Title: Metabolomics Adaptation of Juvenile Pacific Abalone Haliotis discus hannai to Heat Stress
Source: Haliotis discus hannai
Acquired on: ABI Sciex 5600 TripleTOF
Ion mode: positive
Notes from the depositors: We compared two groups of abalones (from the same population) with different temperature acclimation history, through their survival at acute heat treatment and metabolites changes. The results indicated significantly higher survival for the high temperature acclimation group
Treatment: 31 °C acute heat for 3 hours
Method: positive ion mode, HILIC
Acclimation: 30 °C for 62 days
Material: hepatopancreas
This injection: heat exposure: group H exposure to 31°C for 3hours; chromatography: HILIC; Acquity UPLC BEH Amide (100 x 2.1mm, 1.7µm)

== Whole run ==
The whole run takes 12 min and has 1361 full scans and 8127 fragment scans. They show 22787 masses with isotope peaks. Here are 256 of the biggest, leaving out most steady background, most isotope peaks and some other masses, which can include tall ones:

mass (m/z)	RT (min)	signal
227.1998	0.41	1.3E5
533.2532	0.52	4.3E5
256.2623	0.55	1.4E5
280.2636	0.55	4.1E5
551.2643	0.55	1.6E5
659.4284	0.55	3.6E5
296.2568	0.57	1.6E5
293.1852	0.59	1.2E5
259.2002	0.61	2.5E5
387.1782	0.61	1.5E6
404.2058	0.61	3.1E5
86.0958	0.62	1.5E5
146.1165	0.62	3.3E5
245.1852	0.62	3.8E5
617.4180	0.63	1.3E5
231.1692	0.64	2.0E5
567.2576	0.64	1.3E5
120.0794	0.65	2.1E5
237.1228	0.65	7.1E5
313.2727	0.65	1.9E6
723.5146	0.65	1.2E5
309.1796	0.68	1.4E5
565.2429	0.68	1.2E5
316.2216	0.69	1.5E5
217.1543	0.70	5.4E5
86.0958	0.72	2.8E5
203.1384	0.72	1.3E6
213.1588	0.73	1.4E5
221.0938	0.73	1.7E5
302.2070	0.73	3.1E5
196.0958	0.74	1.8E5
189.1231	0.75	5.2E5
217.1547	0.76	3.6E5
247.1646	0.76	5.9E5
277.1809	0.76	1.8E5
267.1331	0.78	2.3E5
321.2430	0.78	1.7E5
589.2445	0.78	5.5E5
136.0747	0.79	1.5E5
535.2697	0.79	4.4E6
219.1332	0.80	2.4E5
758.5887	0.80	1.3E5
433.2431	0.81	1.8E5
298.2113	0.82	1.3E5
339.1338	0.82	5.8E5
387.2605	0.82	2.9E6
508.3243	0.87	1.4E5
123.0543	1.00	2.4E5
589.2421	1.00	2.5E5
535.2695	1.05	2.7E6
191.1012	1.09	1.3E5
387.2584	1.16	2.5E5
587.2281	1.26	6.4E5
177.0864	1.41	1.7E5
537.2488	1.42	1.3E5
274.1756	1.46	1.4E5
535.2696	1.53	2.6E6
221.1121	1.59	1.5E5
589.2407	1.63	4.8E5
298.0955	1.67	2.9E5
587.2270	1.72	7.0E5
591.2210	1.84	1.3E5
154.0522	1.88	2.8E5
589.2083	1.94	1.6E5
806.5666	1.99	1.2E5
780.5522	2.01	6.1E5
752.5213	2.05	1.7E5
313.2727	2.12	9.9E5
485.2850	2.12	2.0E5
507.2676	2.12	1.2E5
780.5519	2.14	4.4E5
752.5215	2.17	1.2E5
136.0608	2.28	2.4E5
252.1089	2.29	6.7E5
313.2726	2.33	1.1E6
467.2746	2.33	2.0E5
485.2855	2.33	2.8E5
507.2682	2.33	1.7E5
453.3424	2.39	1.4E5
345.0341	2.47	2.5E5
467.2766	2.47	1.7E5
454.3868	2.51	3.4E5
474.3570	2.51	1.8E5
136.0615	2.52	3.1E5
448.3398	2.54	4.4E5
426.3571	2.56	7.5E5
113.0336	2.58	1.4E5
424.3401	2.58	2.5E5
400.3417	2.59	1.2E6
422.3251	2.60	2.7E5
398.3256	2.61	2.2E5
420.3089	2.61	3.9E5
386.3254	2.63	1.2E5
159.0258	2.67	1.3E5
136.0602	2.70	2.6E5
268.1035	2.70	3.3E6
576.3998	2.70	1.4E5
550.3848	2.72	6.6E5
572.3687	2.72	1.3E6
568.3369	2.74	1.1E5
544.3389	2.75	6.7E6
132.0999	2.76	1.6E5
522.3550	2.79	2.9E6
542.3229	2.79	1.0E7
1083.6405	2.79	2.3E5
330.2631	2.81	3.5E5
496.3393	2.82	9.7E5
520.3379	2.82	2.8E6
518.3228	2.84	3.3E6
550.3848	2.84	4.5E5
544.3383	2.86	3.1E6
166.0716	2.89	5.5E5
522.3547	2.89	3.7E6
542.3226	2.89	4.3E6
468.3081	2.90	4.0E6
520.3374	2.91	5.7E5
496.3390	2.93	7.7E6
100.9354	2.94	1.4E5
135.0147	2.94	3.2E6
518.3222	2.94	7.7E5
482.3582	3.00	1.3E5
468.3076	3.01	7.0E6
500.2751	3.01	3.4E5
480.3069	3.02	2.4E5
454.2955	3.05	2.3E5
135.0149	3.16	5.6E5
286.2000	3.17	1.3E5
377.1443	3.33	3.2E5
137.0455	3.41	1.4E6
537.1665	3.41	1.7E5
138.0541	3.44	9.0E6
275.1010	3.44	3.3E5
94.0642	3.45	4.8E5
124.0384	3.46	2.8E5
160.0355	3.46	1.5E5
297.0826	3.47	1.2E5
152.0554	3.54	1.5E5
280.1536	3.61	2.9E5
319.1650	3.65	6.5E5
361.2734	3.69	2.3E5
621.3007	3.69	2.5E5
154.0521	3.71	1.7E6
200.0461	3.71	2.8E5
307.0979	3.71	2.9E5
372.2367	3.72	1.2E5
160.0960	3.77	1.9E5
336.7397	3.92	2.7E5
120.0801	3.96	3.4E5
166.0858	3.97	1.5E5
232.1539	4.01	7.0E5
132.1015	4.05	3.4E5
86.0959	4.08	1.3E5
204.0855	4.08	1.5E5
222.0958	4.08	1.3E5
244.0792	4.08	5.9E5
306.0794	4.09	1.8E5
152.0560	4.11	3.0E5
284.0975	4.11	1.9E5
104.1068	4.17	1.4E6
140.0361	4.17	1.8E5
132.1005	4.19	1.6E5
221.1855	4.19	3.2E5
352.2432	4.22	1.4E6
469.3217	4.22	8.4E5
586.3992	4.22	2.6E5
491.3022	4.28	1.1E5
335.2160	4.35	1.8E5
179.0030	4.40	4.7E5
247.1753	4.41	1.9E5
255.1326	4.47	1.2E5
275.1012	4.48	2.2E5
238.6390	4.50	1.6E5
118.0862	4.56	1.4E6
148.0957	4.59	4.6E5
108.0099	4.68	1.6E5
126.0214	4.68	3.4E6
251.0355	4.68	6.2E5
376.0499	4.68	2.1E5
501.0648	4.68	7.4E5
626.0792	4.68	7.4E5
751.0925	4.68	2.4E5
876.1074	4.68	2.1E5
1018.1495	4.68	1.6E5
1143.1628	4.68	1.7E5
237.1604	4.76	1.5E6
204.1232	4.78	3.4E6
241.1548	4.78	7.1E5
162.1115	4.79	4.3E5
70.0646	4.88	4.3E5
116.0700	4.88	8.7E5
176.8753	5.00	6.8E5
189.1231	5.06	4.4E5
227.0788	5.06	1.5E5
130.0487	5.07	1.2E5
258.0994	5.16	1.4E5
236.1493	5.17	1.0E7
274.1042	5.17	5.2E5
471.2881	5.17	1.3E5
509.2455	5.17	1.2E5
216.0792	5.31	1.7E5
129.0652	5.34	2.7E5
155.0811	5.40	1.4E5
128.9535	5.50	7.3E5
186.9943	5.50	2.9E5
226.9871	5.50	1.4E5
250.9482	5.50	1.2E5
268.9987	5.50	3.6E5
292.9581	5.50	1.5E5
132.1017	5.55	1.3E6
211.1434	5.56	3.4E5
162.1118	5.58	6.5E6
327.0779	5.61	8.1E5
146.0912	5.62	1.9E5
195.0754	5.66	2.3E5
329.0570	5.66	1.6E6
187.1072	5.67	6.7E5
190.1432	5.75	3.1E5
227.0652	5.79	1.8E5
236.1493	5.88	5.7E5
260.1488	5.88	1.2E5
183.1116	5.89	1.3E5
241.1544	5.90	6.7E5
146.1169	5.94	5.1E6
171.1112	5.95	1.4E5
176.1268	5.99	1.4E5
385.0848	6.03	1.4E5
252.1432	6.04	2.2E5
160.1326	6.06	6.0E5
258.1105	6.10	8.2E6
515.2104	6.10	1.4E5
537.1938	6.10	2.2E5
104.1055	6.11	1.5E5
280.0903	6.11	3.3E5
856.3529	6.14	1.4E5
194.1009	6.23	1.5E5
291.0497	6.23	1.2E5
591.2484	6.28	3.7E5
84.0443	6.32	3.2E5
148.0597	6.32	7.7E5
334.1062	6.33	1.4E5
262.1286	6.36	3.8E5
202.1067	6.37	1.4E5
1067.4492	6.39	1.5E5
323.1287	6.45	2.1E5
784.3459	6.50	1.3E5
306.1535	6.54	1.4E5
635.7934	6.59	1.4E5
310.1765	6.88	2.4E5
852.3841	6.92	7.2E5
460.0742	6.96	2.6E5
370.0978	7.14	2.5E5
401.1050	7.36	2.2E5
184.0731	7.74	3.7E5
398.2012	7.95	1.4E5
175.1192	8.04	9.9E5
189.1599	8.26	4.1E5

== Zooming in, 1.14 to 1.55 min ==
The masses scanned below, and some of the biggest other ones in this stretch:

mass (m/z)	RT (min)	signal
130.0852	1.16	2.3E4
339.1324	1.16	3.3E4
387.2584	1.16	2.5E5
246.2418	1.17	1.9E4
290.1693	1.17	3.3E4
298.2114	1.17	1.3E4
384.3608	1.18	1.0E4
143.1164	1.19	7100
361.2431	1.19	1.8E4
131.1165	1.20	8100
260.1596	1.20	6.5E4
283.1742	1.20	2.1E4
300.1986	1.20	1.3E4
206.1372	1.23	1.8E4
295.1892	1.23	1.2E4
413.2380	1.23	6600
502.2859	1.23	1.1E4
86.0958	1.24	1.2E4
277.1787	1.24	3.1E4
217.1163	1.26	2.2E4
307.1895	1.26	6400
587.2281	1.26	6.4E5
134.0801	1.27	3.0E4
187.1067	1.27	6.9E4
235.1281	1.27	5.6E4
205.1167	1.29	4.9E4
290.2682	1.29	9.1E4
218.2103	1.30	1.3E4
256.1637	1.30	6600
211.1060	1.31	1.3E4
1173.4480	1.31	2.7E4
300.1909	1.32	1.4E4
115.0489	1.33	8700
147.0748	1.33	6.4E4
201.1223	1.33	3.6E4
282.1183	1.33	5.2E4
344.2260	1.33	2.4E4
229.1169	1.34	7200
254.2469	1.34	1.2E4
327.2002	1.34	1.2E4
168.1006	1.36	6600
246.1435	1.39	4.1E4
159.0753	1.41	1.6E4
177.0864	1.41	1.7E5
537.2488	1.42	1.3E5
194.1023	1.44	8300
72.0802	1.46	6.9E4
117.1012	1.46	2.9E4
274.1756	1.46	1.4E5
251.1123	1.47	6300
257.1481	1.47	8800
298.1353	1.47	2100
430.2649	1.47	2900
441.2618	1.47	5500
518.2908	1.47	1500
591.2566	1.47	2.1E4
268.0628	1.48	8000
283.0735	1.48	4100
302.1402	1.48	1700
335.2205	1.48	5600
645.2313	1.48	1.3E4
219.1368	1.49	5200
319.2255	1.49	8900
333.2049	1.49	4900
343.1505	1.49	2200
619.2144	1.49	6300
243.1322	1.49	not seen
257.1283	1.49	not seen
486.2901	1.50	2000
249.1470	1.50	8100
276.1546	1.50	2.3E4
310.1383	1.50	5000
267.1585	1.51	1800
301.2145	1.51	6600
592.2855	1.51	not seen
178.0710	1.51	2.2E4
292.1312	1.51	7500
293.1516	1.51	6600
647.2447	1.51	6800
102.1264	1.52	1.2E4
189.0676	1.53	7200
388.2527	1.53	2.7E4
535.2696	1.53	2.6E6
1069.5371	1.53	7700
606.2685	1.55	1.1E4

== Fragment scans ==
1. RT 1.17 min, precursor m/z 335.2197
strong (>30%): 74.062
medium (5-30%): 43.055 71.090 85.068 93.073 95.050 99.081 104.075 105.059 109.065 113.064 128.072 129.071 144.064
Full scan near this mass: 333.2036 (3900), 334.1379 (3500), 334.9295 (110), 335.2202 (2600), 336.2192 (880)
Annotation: Ion formula probably C20H31O4+. Much of the strong signal is not assigned to this ion.

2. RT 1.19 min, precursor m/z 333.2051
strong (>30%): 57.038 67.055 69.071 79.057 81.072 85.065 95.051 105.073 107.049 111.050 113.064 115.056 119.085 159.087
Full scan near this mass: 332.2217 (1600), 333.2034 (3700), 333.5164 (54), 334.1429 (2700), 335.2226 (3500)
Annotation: Low-mass fragments fit 115.056 C9H7+, 81.072 C6H9+, 69.071 C5H9+, 67.055 C5H7+.

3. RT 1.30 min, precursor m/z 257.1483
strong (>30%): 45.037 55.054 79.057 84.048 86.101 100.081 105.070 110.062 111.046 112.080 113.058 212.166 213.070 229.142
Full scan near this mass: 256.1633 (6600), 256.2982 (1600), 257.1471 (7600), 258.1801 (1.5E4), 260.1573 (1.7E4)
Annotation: Composition C12H21N2O4+; not identified further. This ion alone may not settle the call. Much of the strong signal is not assigned to this ion.

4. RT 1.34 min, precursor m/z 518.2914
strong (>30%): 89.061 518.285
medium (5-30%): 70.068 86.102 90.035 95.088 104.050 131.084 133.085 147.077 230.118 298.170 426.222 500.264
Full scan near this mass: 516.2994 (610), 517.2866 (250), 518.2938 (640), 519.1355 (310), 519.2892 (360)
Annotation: Low-mass fragments fit 90.035 C6H4N+, 89.061 C4H9O2+. Commonly read as 89.061 (polyethylene glycol unit), though other structures fit.

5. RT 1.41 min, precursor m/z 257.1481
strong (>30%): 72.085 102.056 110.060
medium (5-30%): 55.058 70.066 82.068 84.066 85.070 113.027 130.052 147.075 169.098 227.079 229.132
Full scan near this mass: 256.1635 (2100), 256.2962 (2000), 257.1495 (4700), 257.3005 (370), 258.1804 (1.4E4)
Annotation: Low-mass fragments fit 102.056 C4H8NO2+, 70.066 C4H8N+. Commonly read as 70.066 (proline immonium), though other structures fit.

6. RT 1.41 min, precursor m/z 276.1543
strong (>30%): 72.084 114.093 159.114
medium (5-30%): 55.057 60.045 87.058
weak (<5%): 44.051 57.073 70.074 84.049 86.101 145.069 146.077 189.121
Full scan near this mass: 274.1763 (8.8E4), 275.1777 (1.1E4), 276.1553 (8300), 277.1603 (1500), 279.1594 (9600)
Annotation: Ion C11H22N3O5+, likely [M+H]+ of C11H21N3O5; structure open. Estimated probability 0.98.
Structure candidates for C11H21N3O5 [M+H]+, most likely first:
  Ser-Val-Ala, CC(NC(=O)C(NC(=O)C(N)CO)C(C)C)C(=O)O (0.41)
  something else (0.59)
Assigned peaks:
  159.114: C7H15N2O2+
  114.093: C6H12NO+
  60.045: C2H6NO+

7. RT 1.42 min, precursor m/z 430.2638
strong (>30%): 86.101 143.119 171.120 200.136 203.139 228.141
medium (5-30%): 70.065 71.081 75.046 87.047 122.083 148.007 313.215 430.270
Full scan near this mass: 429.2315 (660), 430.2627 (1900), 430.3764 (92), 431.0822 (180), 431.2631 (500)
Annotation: Ion formula probably C19H36N5O6+. The call may need more than this one scan. Estimated probability 0.81.
Assigned peaks:
  430.270: C19H36N5O6+ (precursor)
  313.215: C16H29N2O4+
  228.141: C15H18NO+
  171.120: C13H15+
  143.119: C7H15N2O+
  122.083: C4H12NO3+
  70.065: C4H8N+

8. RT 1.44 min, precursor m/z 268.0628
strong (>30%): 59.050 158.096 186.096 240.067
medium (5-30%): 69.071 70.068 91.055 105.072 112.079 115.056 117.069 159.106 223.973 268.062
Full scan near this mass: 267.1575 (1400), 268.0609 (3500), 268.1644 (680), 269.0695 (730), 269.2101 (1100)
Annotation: Low-mass fragments fit 115.056 C9H7+, 91.055 C7H7+, 69.071 C5H9+, 59.050 C3H7O+.

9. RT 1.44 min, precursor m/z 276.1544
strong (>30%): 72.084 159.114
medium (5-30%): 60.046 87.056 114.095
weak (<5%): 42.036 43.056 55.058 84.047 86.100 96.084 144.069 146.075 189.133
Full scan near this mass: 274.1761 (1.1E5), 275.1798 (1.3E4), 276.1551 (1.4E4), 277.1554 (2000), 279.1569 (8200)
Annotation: Ion C11H22N3O5+, likely [M+H]+ of C11H21N3O5; structure open. Estimated probability 0.98.
Structure candidates for C11H21N3O5 [M+H]+, most likely first:
  Ser-Val-Ala, CC(NC(=O)C(NC(=O)C(N)CO)C(C)C)C(=O)O (0.41)
  something else (0.59)
Assigned peaks:
  159.114: C7H15N2O2+
  87.056: C3H7N2O+
  60.046: C2H6NO+

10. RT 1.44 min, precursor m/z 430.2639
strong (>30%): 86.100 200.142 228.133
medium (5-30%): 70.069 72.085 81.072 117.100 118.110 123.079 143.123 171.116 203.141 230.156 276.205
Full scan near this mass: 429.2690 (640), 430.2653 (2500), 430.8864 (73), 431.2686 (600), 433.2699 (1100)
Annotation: Ion formula probably C19H36N5O6+. The call may need more than this one scan. Estimated probability 0.80.
Assigned peaks:
  276.205: C11H26N5O3+
  230.156: C15H20NO+
  228.133: C5H18N5O5+
  203.141: C9H19N2O3+
  200.142: C9H18N3O2+
  123.079: C3H11N2O3+
  81.072: C6H9+

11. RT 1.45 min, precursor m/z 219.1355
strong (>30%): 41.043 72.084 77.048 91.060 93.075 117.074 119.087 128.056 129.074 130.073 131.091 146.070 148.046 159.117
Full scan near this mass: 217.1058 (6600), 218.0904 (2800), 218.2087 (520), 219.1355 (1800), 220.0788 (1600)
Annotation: Neutral losses: C2H4O2 to 159.117.

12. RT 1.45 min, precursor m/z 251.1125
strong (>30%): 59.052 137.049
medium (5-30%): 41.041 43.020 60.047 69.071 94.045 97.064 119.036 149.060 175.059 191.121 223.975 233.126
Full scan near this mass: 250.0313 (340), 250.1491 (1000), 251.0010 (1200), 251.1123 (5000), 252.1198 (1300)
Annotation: Ion formula probably C11H15N4O3+. The call may need more than this one scan. Estimated probability 0.72.
Assigned peaks:
  149.060: C9H9O2+
  119.036: C5H3N4+
  69.071: C5H9+

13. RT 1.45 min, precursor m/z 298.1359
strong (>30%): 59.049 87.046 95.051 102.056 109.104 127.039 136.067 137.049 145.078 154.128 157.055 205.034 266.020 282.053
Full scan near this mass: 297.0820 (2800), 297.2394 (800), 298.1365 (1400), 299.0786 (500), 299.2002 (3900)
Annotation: Elutes with scan 6, and the two masses fit one molecule, C11H21N3O5, as [M+H]+ there and [M+Na]+ here. The ion is then C11H21N3NaO5+.

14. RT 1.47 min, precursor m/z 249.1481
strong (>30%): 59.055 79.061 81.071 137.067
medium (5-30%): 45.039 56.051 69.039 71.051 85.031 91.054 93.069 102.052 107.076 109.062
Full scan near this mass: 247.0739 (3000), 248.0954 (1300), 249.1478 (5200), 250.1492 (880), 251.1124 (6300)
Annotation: Ion formula probably C15H21O3+. Much of the strong signal is not assigned to this ion.

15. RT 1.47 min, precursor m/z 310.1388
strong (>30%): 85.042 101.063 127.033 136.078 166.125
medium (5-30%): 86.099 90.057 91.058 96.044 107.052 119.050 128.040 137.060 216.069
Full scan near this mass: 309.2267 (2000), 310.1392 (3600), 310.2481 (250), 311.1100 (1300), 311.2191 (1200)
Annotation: Low-mass fragments fit 86.099 C5H12N+, 85.042 C3H5N2O+. Commonly read as 86.099 (leucine or isoleucine immonium), though other structures fit.

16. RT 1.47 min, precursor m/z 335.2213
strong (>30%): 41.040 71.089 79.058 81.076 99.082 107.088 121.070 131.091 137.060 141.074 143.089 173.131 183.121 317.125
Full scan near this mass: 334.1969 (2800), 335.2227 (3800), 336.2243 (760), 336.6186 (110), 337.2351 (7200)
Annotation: Ion formula probably C20H31O4+. Much of the strong signal is not assigned to this ion.

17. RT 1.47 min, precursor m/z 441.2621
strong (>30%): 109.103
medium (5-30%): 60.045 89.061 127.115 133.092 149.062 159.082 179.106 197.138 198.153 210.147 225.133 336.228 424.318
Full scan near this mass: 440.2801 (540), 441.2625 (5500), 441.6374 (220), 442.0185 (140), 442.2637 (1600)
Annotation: Low-mass fragments fit 109.103 C8H13+, 89.061 C4H9O2+, 60.045 C2H6NO+. Commonly read as 89.061 (polyethylene glycol unit), though other structures fit.

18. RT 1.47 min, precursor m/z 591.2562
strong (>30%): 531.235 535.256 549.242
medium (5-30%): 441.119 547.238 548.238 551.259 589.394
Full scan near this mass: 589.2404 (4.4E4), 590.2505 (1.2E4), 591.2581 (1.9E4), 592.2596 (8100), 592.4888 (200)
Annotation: Formula candidates: C22H43N2O16+, score 0.08.

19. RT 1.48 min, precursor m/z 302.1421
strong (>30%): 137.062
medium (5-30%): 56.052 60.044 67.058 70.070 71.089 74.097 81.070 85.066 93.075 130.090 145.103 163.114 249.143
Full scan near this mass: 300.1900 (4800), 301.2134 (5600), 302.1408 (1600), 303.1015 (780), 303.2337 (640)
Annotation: Low-mass fragments fit 145.103 C11H13+, 74.097 C4H12N+, 60.044 C2H6NO+.

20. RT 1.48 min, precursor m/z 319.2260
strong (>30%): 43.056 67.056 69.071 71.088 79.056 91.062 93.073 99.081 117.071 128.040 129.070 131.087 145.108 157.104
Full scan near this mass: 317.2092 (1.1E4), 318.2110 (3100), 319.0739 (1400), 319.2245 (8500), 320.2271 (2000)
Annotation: Ion formula probably C20H31O3+. Much of the strong signal is not assigned to this ion.

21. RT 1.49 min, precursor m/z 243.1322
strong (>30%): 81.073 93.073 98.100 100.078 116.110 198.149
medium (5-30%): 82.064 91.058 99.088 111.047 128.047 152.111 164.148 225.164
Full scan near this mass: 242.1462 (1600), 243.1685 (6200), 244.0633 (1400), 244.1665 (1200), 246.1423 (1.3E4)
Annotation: Low-mass fragments fit 100.078 C5H10NO+.

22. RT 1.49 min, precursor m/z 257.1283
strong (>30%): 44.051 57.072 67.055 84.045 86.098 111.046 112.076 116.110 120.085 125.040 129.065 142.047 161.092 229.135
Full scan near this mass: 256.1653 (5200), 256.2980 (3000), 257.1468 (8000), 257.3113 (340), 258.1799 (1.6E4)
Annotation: Neutral losses: CO to 229.135, C2H8NO4P to 116.110. Low-mass fragments fit 86.098 C5H12N+, 84.045 C4H6NO+, 67.055 C5H7+, 44.051 C2H6N+. Commonly read as 86.098 (leucine or isoleucine immonium), 84.045 (glutamate or glutamine fragment), though other structures fit.

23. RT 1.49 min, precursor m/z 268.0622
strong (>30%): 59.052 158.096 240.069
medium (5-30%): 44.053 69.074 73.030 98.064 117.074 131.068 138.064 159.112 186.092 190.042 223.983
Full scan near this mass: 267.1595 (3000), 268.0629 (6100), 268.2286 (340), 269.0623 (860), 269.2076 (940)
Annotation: Neutral losses: CO to 240.069. Low-mass fragments fit 73.030 C3H5O2+.

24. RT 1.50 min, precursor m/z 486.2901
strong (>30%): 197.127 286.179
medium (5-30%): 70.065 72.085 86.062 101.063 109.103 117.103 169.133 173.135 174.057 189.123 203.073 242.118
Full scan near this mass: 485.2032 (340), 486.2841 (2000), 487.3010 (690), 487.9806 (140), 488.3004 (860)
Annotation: Ion formula probably C22H40N5O7+. Estimated probability 0.57.
Structure candidates for C22H39N5O7 [M+H]+, most likely first:
  CC(NC(=O)C(NC(=O)C1CCCN1C(=O)C(NC(=O)C(N)C(C)O)C(C)C)C(C)C)C(=O)O (in silico) (0.11)
  something else (0.89)
Assigned peaks:
  286.179: C13H24N3O4+
  203.073: C12H11O3+
  197.127: C5H17N4O4+
  174.057: C10H8NO2+
  173.135: C13H17+
  117.103: C5H13N2O+
  109.103: C8H13+
  86.062: C4H8NO+
  70.065: C4H8N+

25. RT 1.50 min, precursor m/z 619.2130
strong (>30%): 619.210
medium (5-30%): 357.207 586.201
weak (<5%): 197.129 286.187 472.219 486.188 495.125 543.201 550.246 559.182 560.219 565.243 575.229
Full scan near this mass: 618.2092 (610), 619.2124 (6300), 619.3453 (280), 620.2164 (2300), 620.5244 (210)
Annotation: Formula candidates: C33H35F3KN2O4+, score 0.86; C36H34F2KN2O3+, score 0.10. If right, neutral C33H35F3N2O4, [M+K]+. Assuming C33H35F3KN2O4+: fragment formulas: 575.229 C32H35F3KN2O2+, 560.219 C32H34F3KNO2+, 559.182 C30H30F2KN2O4+, 495.125 C26H23F3KO4+. Neutral losses: CO2 to 575.229.

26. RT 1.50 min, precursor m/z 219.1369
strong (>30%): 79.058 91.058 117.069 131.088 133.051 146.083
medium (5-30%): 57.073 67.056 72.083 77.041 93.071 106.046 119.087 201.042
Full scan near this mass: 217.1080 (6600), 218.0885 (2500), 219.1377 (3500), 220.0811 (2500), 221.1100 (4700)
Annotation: Ion formula probably C14H19O2+. The call may need more than this one scan. Much of the strong signal is not assigned to this ion.

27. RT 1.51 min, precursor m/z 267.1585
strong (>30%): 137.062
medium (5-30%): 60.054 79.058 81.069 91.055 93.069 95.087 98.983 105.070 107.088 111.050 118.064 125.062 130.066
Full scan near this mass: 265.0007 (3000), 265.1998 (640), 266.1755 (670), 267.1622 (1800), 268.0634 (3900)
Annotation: Ion C15H23O4+, likely [M+H]+ of C15H22O4; structure open. Estimated probability 0.75.
Assigned peaks:
  137.062: C8H9O2+
  125.062: C7H9O2+
  107.088: C8H11+
  105.070: C8H9+
  95.087: C7H11+
  93.069: C7H9+
  91.055: C7H7+
  81.069: C6H9+

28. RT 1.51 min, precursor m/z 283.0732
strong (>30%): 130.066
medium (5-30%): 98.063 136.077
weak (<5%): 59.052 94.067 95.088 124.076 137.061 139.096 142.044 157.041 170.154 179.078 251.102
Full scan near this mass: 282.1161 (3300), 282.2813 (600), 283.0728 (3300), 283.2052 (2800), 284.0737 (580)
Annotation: Formula candidates: C12H15N2O4S+, score 0.22. Low-mass fragments fit 130.066 C9H8N+. Commonly read as 130.066 (indole methylene), though other structures fit.

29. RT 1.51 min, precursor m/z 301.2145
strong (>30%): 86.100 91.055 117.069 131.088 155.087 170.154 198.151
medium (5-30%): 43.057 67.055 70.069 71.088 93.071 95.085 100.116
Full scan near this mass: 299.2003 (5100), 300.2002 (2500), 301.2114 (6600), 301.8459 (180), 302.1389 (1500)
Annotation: Ion formula probably C20H29O2+. Much of the strong signal is not assigned to this ion.

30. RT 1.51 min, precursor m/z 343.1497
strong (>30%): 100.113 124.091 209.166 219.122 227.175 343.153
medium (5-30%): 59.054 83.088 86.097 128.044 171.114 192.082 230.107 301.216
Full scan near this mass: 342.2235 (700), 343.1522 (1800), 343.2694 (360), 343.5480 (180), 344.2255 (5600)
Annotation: Low-mass fragments fit 100.113 C6H14N+, 86.097 C5H12N+. Commonly read as 86.097 (leucine or isoleucine immonium), though other structures fit.

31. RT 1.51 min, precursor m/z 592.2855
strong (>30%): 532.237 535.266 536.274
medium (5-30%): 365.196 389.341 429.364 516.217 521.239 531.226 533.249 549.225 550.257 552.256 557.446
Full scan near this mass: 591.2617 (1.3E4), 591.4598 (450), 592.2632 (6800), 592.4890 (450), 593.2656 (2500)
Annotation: Formula candidates: C27H47NO11P+, score 0.22.

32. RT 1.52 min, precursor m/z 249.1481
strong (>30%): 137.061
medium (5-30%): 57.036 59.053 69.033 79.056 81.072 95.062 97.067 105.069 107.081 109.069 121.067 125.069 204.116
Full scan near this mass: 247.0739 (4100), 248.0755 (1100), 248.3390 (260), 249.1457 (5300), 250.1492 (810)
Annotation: Ion formula probably C15H21O3+. Estimated probability 0.83.
Assigned peaks:
  137.061: C8H9O2+
  121.067: C8H9O+
  81.072: C6H9+
  79.056: C6H7+
  69.033: C4H5O+

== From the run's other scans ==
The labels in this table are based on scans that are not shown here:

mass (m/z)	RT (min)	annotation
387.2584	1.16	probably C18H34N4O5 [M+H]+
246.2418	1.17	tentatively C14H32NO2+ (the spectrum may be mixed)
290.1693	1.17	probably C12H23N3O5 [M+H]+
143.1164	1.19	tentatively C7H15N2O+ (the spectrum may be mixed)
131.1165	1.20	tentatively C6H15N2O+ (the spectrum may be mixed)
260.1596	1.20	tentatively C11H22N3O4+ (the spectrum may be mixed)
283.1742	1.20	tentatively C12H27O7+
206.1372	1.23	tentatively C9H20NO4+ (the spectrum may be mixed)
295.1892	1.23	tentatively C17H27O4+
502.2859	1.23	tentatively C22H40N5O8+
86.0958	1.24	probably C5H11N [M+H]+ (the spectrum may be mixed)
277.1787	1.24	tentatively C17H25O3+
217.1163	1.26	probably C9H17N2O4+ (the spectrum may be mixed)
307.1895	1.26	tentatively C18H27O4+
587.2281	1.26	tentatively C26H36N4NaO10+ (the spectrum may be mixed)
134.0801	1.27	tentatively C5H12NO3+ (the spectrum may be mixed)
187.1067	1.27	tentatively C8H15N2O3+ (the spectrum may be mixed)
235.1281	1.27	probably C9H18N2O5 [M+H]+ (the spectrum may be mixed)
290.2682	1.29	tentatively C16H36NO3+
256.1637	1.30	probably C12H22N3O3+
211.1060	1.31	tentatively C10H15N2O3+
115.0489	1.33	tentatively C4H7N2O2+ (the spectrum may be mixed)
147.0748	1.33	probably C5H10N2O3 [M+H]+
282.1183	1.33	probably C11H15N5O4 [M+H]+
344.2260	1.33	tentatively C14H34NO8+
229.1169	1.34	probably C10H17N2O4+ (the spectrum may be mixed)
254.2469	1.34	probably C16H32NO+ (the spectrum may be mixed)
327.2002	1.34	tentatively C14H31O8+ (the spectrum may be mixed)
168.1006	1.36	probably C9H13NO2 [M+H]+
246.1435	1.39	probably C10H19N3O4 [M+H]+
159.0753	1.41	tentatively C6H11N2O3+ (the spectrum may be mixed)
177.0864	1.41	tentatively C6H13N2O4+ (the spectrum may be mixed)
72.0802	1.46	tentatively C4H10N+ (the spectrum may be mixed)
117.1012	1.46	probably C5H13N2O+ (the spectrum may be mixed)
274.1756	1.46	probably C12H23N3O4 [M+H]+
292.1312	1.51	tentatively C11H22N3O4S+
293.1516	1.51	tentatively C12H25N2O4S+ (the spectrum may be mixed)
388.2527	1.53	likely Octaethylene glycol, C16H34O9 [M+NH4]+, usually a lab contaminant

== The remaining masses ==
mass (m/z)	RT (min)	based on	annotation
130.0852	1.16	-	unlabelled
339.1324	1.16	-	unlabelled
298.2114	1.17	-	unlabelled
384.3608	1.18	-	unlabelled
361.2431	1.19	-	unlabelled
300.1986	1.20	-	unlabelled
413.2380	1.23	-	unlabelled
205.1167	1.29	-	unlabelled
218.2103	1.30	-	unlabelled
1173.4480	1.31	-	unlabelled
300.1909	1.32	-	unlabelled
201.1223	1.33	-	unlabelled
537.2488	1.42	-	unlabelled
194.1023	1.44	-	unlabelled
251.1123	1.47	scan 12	tentatively C11H15N4O3+
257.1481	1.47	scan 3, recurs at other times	probably C12H21N2O4+ (the spectrum may be mixed) (perhaps background, or a peak's tail)
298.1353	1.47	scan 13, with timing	probably [M+Na]+ of the molecule that gives 276.1546 (C11H21N3O5)
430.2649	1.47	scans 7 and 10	tentatively C19H36N5O6+
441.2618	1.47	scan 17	unlabelled
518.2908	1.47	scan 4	unlabelled
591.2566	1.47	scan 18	unlabelled
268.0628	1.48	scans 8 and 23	unlabelled
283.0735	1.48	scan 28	unlabelled
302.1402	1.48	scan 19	unlabelled
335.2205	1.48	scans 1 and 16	tentatively C20H31O4+ (the spectrum may be mixed)
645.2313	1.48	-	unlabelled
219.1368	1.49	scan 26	tentatively C14H19O2+ (the spectrum may be mixed)
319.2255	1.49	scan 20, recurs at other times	tentatively C20H31O3+ (the spectrum may be mixed) (perhaps background, or a peak's tail)
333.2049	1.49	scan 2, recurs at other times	unlabelled (perhaps background, or a peak's tail)
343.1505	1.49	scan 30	unlabelled
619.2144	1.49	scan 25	unlabelled
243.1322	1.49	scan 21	unlabelled
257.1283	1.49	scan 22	unlabelled
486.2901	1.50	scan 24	tentatively C22H40N5O7+
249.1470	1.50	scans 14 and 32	tentatively C15H21O3+ (the spectrum may be mixed)
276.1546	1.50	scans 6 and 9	probably C11H21N3O5 [M+H]+
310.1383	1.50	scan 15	unlabelled
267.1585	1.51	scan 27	probably C15H22O4 [M+H]+
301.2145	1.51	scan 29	tentatively C20H29O2+ (the spectrum may be mixed)
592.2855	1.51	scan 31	unlabelled
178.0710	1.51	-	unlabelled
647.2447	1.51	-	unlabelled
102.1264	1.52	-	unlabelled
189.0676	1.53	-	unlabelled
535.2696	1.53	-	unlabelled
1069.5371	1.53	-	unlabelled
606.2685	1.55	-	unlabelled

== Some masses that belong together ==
- At 1.50 min, 2 masses probably come from one molecule, C11H21N3O5: 276.1546 [M+H]+ and 298.1353 [M+Na]+.